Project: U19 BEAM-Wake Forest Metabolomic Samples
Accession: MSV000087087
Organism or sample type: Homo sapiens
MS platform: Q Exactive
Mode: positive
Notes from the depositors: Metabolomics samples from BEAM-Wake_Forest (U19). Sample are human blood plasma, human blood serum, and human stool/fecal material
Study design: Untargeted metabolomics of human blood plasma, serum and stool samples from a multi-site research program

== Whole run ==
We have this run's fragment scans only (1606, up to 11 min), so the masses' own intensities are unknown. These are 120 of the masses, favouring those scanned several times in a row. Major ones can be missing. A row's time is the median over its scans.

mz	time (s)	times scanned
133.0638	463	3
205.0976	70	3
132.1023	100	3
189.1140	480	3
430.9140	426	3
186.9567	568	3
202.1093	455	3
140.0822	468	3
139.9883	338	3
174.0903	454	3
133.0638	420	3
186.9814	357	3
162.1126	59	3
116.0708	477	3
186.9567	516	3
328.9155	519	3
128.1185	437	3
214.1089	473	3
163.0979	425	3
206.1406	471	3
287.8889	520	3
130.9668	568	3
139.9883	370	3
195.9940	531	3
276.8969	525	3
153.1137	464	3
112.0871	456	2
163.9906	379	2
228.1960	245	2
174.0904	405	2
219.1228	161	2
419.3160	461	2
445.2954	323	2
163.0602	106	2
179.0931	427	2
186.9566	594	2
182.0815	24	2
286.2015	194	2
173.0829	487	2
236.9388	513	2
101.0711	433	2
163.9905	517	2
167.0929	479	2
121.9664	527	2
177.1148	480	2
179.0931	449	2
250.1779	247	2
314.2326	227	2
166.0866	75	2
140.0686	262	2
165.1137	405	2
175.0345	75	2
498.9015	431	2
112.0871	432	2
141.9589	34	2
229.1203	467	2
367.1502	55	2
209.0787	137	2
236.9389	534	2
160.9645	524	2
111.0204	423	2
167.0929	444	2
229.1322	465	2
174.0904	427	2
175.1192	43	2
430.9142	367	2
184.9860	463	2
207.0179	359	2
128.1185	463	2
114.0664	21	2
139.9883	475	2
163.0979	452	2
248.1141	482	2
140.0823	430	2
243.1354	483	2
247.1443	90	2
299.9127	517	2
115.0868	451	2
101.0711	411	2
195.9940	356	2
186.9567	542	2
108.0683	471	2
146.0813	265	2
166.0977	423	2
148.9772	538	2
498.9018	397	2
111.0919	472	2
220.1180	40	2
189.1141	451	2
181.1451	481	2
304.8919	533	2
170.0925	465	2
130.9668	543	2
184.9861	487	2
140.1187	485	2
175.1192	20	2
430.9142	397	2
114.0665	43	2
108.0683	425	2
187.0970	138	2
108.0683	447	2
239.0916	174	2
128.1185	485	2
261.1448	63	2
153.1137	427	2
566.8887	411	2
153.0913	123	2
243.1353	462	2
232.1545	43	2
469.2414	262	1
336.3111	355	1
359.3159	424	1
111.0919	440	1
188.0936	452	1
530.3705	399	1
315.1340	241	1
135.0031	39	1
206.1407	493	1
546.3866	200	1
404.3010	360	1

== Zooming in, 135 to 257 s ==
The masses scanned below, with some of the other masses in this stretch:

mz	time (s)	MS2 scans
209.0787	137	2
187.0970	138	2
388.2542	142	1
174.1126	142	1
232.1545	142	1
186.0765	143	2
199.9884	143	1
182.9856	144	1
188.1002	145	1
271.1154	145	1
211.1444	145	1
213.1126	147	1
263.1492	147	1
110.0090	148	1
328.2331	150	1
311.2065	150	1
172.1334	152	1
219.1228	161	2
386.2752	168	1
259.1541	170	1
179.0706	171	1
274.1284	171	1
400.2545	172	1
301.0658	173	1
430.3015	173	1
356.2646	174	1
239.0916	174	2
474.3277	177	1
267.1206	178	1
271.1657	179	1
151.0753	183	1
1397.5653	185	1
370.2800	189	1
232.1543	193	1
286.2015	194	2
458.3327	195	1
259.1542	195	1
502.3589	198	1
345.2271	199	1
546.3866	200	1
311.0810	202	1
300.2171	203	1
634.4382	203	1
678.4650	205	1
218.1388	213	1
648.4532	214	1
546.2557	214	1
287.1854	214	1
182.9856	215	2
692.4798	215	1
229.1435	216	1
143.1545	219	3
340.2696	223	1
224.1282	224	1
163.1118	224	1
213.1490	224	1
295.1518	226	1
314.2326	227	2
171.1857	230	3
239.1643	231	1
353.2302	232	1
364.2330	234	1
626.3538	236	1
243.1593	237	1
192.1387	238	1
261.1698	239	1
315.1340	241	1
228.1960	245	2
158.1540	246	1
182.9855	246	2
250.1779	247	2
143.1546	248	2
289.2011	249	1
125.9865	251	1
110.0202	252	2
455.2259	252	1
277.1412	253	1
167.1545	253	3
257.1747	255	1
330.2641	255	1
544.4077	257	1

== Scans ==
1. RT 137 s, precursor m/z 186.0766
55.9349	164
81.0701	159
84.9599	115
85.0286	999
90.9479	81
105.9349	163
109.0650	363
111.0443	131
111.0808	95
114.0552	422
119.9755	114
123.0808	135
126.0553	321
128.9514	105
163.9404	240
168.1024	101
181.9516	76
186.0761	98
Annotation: Likely inorganic or metal-containing ion. A better scan would help confirm this.

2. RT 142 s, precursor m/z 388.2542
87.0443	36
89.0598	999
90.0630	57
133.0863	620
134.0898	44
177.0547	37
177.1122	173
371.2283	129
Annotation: [M+NH4]+ of C16H34O9; best candidate, uncertain: Octaethylene glycol, OCCOCCOCCOCCOCCOCCOCCOCCO. Class: Organooxygen compounds.
Chance of each structure for C16H34O9 [M+NH4]+:
- Octaethylene glycol, OCCOCCOCCOCCOCCOCCOCCOCCO: 68%
- other: 32%
Assigned peaks:
- 89.0598: C4H9O2+
- 133.0863: C6H13O3+
- 177.1122: C8H17O4+
- 371.2283: C16H35O9+ (loss of NH3)

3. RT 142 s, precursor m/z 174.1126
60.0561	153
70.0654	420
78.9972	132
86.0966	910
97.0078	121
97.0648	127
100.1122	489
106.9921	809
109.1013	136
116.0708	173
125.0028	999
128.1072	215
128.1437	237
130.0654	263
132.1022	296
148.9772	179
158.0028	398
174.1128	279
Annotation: Tentative composition C8H16NO3+. A better scan would help confirm this.

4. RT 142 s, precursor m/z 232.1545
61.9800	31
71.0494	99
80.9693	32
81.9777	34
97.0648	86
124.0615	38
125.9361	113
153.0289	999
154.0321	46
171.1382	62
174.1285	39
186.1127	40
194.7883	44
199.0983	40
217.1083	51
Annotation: Tentative composition C11H22NO4+. A better scan would help confirm this. Much of the strong signal is not assigned to this ion.

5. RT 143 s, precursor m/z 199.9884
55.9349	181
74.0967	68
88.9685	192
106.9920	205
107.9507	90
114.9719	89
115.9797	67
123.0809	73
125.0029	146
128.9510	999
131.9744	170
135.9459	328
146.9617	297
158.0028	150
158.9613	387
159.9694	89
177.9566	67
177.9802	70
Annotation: Likely inorganic or metal-containing ion.

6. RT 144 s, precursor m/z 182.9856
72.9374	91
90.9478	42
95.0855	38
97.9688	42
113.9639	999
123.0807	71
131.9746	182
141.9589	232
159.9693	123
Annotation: Likely inorganic or metal-containing ion.

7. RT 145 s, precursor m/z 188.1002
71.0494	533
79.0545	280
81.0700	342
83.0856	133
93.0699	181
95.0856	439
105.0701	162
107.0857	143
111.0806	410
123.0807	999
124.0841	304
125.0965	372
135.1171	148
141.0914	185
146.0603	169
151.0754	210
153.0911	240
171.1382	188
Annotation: Tentative composition C9H15O4+. What was isolated is the M+1 isotope of that ion.

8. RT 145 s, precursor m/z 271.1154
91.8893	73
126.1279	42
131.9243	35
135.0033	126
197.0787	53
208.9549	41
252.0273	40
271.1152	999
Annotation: Tentative composition C11H20NaO6+. A better scan would help confirm this.

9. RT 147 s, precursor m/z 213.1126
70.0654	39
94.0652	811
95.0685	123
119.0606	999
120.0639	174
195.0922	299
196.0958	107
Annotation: Tentative composition C11H17O4+. A better scan would help confirm this.

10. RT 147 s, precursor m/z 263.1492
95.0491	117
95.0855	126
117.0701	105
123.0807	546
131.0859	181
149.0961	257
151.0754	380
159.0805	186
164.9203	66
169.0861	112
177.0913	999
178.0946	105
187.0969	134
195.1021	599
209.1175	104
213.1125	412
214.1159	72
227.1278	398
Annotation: Ion C12H23O6+, likely [M+H]+ of C12H22O6; structure open.
Assigned peaks:
- 95.0491: C6H7O+
- 95.0855: C7H11+
- 117.0701: C9H9+
- 123.0807: C8H11O+
- 131.0859: C10H11+
- 149.0961: C10H13O+
- 151.0754: C9H11O2+
- 159.0805: C11H11O+
- 169.0861: C9H13O3+
- 177.0913: C11H13O2+
- 187.0969: C9H15O4+ (loss of C3H8O2)
- 195.1021: C11H15O3+
- 209.1175: C12H17O3+ (loss of 3 H2O)
- 213.1125: C11H17O4+
- 227.1278: C12H19O4+ (loss of 2 H2O)

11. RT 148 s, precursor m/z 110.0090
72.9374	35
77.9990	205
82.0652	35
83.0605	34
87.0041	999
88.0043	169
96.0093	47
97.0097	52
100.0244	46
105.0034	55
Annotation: Likely magnesium adduct ion: MgC3H4NO2+.

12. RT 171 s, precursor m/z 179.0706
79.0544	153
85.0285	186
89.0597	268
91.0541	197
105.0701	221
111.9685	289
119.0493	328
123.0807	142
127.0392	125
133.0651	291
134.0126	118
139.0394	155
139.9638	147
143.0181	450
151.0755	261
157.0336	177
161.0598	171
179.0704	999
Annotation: Mass differences fit CO to 151.0755, CH2O2 to 133.0651, C2H4O2 to 119.0493, C2H2O3 to 105.0701. Low-mass fragments fit 151.0755 C9H11O2+, 139.0394 C7H7O3+, 127.0392 C6H7O3+, 123.0807 C8H11O+, 105.0701 C8H9+, 91.0541 C7H7+, 85.0285 C4H5O2+, 79.0544 C6H7+.

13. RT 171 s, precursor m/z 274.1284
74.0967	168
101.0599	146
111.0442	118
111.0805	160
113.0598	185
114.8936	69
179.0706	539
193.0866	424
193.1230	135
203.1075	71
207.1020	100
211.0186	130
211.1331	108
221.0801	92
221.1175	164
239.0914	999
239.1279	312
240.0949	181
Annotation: Ion C12H20NO6+, likely [M+NH4]+ of C12H16O6; structure open. A better scan would help confirm this.
Chance of each structure for C12H16O6 [M+NH4]+:
- CCC(O)c1oc(CCC(=O)O)c(C(=O)O)c1C: 7%
- Paralactonic acid D, CC1C=C(CCC(=O)O)C(=O)OC1CCC(=O)O: 3%
- other: 90%
Assigned peaks:
- 101.0599: C5H9O2+
- 111.0442: C6H7O2+
- 111.0805: C7H11O+
- 113.0598: C6H9O2+
- 179.0706: C10H11O3+
- 193.0866: C11H13O3+
- 239.0914: C12H15O5+ (loss of H2O + NH3)

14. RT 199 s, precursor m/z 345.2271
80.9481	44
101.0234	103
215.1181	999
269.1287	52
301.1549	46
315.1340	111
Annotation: Composition C18H33O6+; not identified further. A better scan would help confirm this. Much of the strong signal is not assigned to this ion.

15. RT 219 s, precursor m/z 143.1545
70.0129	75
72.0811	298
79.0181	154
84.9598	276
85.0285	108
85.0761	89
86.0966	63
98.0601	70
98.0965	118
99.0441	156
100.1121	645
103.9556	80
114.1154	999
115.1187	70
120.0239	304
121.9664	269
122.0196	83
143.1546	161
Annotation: Ion C8H19N2+, likely [M+H]+ of C8H18N2; structure open.
Assigned peaks:
- 72.0811: C4H10N+ (loss of C4H9N)
- 85.0761: C4H9N2+ (loss of C4H10)
- 86.0966: C5H12N+ (loss of C3H7N)
- 98.0965: C6H12N+ (loss of C2H7N)
- 100.1121: C6H14N+ (loss of C2H5N)
- 143.1546: C8H19N2+ precursor

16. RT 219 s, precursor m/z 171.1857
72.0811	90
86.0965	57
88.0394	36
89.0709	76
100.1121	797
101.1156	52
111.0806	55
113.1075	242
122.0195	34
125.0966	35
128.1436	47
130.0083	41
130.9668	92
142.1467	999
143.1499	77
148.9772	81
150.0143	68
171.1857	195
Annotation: Ion C10H23N2+, likely [M+H]+ of C10H22N2; structure open.
Chance of each structure for C10H22N2 [M+H]+:
- N,N,N',N'-tetraethylethene-1,2-diamine, CCN(C=CN(CC)CC)CC: 17%
- other: 83%
Assigned peaks:
- 72.0811: C4H10N+ (loss of C6H13N)
- 86.0965: C5H12N+ (loss of C5H11N)
- 100.1121: C6H14N+ (loss of C4H9N)
- 113.1075: C6H13N2+ (loss of C4H10)
- 128.1436: C8H18N+ (loss of C2H5N)
- 171.1857: C10H23N2+ precursor

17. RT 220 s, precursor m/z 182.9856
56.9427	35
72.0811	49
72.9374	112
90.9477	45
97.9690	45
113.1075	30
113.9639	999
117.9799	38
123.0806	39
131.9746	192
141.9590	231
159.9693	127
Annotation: Likely inorganic or metal-containing ion.

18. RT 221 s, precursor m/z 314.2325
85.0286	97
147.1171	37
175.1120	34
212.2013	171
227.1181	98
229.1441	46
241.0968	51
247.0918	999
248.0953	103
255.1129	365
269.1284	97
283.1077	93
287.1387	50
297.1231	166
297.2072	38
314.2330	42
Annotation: Composition C17H32NO4+; not identified further. A better scan would help confirm this. Much of the strong signal is not assigned to this ion.

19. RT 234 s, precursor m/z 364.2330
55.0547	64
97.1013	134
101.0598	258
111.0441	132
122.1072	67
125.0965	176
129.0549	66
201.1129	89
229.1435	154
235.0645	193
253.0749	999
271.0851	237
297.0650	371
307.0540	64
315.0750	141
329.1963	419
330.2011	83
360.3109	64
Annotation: Tentative composition C17H34NO7+. Another ion of the same compound would help confirm this. Much of the strong signal is not assigned to this ion.

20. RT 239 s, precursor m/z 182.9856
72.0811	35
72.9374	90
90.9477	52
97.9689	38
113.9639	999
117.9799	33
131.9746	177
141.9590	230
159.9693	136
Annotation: Likely inorganic or metal-containing ion.

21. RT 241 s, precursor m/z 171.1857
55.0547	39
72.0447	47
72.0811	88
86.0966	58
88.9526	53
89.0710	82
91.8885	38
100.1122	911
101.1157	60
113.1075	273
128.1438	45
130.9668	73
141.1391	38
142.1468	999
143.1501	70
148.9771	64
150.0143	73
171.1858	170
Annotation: Ion C10H23N2+, likely [M+H]+ of C10H22N2; structure open.
Chance of each structure for C10H22N2 [M+H]+:
- N,N,N',N'-tetraethylethene-1,2-diamine, CCN(C=CN(CC)CC)CC: 17%
- other: 83%
Assigned peaks:
- 72.0811: C4H10N+ (loss of C6H13N)
- 86.0966: C5H12N+ (loss of C5H11N)
- 100.1122: C6H14N+ (loss of C4H9N)
- 113.1075: C6H13N2+ (loss of C4H10)
- 128.1438: C8H18N+ (loss of C2H5N)
- 171.1858: C10H23N2+ precursor

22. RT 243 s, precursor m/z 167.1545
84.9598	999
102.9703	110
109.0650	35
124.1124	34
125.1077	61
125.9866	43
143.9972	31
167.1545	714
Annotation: Tentative composition C10H19N2+. This spectrum alone may not be enough to confirm it. Much of the strong signal is not assigned to this ion.

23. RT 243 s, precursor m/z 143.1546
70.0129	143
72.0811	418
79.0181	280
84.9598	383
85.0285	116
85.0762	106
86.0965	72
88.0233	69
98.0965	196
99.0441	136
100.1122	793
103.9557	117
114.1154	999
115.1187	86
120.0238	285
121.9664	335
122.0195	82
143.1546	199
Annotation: Ion C8H19N2+, likely [M+H]+ of C8H18N2; structure open.
Assigned peaks:
- 72.0811: C4H10N+ (loss of C4H9N)
- 85.0762: C4H9N2+ (loss of C4H10)
- 86.0965: C5H12N+ (loss of C3H7N)
- 98.0965: C6H12N+ (loss of C2H7N)
- 100.1122: C6H14N+ (loss of C2H5N)
- 143.1546: C8H19N2+ precursor

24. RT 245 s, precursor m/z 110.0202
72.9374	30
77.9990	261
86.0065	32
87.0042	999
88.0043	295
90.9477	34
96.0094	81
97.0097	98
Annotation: Likely inorganic or metal-containing ion.

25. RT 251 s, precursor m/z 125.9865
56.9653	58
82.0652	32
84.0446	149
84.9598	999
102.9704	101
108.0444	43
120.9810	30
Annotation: Likely calcium adduct ion: CaC3H4NO2+.

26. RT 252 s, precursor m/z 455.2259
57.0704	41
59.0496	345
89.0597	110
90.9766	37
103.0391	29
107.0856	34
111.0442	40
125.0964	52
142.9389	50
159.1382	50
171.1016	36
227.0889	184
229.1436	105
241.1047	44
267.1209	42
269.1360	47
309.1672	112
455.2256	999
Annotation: Ion C21H36NaO9+, likely [M+Na]+ of C21H36O9; structure open.
Assigned peaks:
- 57.0704: C4H9+
- 59.0496: C3H7O+
- 89.0597: C4H9O2+
- 103.0391: C4H7O3+
- 107.0856: C8H11+
- 111.0442: C6H7O2+
- 125.0964: C8H13O+
- 159.1382: C9H19O2+
- 171.1016: C9H15O3+
- 227.0889: C9H16NaO5+
- 229.1436: C12H21O4+
- 241.1047: C10H18NaO5+
- 267.1209: C12H20NaO5+
- 269.1360: C12H22NaO5+
- 309.1672: C15H26NaO5+
- 455.2256: C21H36NaO9+ precursor

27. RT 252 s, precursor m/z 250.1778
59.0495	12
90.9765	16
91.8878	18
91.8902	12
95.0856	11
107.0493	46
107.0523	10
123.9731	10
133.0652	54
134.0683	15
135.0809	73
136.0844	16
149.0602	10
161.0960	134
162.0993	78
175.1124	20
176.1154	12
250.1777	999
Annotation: Composition C13H25NNaO2+; not identified further. Another ion of the same compound would help confirm this.

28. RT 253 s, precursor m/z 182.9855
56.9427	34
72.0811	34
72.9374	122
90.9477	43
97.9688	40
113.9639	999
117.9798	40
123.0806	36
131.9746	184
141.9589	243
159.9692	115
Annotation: Likely inorganic or metal-containing ion.

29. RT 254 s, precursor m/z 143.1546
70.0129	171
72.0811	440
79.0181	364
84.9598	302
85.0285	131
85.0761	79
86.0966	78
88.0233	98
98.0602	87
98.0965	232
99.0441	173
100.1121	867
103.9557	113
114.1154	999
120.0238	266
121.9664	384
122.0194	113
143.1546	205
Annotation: Ion C8H19N2+, likely [M+H]+ of C8H18N2; structure open.
Assigned peaks:
- 72.0811: C4H10N+ (loss of C4H9N)
- 85.0761: C4H9N2+ (loss of C4H10)
- 86.0966: C5H12N+ (loss of C3H7N)
- 98.0965: C6H12N+ (loss of C2H7N)
- 100.1121: C6H14N+ (loss of C2H5N)
- 143.1546: C8H19N2+ precursor

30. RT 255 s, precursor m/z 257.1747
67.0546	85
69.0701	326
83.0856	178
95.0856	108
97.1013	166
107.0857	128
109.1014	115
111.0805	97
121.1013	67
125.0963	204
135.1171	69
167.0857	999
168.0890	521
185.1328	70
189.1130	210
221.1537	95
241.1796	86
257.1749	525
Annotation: Tentative composition C14H25O4+.

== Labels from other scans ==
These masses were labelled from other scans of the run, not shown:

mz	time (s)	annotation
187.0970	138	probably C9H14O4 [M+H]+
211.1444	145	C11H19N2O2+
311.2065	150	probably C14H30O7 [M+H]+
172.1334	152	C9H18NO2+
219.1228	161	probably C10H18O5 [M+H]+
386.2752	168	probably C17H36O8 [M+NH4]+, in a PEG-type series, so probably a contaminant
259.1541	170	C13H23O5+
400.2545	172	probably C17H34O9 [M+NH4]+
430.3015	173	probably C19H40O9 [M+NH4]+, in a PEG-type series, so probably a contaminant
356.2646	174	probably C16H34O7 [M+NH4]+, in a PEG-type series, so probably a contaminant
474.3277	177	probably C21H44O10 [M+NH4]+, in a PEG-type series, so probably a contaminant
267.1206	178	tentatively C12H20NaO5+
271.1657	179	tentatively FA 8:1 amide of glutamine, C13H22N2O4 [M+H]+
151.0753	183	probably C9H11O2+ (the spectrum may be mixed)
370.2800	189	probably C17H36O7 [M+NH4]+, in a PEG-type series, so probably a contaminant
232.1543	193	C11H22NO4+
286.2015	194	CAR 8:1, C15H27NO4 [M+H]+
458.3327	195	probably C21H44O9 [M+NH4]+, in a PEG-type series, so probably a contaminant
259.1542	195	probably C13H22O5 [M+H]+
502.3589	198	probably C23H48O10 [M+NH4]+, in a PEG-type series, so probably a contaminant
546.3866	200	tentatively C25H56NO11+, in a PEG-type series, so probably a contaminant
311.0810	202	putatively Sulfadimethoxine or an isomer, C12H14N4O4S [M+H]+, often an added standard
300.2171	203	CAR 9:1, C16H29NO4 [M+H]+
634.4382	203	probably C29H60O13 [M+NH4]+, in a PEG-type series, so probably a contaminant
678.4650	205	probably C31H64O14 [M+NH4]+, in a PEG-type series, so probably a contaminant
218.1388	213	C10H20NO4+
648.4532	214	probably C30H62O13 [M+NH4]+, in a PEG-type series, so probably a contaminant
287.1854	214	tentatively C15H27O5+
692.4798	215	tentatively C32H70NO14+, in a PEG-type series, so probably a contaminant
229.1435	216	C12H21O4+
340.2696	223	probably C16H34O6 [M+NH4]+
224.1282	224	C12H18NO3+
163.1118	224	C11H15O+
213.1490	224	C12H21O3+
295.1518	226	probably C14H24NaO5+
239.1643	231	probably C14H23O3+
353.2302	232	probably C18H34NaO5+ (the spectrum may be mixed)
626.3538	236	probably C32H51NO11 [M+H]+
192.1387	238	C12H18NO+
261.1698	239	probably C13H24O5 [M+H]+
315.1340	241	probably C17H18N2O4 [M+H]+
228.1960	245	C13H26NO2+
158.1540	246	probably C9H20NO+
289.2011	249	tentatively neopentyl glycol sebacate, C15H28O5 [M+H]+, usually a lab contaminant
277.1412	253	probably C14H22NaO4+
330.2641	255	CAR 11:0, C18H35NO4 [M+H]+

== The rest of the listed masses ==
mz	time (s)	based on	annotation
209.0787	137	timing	probably [M+Na]+ of the molecule that gives 187.0970 (C9H14O4)
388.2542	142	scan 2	tentatively Octaethylene glycol, C16H34O9 [M+NH4]+, usually a lab contaminant
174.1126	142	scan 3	tentatively C8H16NO3+
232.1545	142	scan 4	tentatively C11H22NO4+ (the spectrum may be mixed)
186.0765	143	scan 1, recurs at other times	probably an inorganic or metal-containing ion (perhaps background, or a peak's tail)
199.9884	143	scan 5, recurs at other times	probably an inorganic or metal-containing ion (perhaps background, or a peak's tail)
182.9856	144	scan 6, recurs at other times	probably an inorganic or metal-containing ion (perhaps background, or a peak's tail)
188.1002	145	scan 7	perhaps an isotope peak of C9H15O4+
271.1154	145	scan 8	tentatively C11H20NaO6+
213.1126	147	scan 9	tentatively C11H17O4+
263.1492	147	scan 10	probably C12H22O6 [M+H]+
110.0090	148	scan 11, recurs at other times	probably a magnesium adduct ion (perhaps background, or a peak's tail)
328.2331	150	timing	probably [M+NH4]+ of the molecule that gives 311.2065 (C14H30O7)
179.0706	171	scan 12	unknown
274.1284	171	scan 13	probably C12H16O6 [M+NH4]+
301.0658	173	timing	probably [M+2Na-H]+ of the molecule that gives 274.1284 (C12H16O6)
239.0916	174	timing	probably [M+H-H2O]+ of the molecule that gives 274.1284 (C12H16O6)
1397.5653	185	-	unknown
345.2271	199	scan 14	probably C18H33O6+ (the spectrum may be mixed)
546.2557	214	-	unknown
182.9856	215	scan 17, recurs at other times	probably an inorganic or metal-containing ion (perhaps background, or a peak's tail)
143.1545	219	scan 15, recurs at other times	probably C8H18N2 [M+H]+ (perhaps background, or a peak's tail)
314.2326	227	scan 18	probably C17H32NO4+ (the spectrum may be mixed)
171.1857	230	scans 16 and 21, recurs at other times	probably C10H22N2 [M+H]+ (perhaps background, or a peak's tail)
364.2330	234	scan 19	tentatively C17H34NO7+ (the spectrum may be mixed)
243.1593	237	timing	probably [M+H-H2O]+ of the molecule that gives 261.1698 (C13H24O5)
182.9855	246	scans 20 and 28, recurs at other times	probably an inorganic or metal-containing ion (perhaps background, or a peak's tail)
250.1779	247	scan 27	probably C13H25NNaO2+
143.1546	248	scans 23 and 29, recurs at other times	probably C8H18N2 [M+H]+ (perhaps background, or a peak's tail)
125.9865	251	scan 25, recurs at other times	probably a calcium adduct ion (perhaps background, or a peak's tail)
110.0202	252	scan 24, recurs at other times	probably an inorganic or metal-containing ion (perhaps background, or a peak's tail)
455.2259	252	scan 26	probably C21H36O9 [M+Na]+
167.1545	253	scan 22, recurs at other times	tentatively C10H19N2+ (the spectrum may be mixed) (perhaps background, or a peak's tail)
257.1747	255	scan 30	tentatively C14H25O4+
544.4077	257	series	likely a PEG-type polymer or detergent, one of a series with steps of C2H4O

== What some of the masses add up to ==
- At 138 s, 2 masses probably come from one molecule, C9H14O4: 187.0970 [M+H]+ and 209.0787 [M+Na]+.
- At 150 s, 2 masses probably come from one molecule, C14H30O7: 311.2065 [M+H]+ and 328.2331 [M+NH4]+.
- At 171 s, 3 masses probably come from one molecule, C12H16O6: 274.1284 [M+NH4]+, 239.0916 [M+H-H2O]+ and 301.0658 [M+2Na-H]+.
- At 239 s, 2 masses probably come from one molecule, C13H24O5: 261.1698 [M+H]+ and 243.1593 [M+H-H2O]+.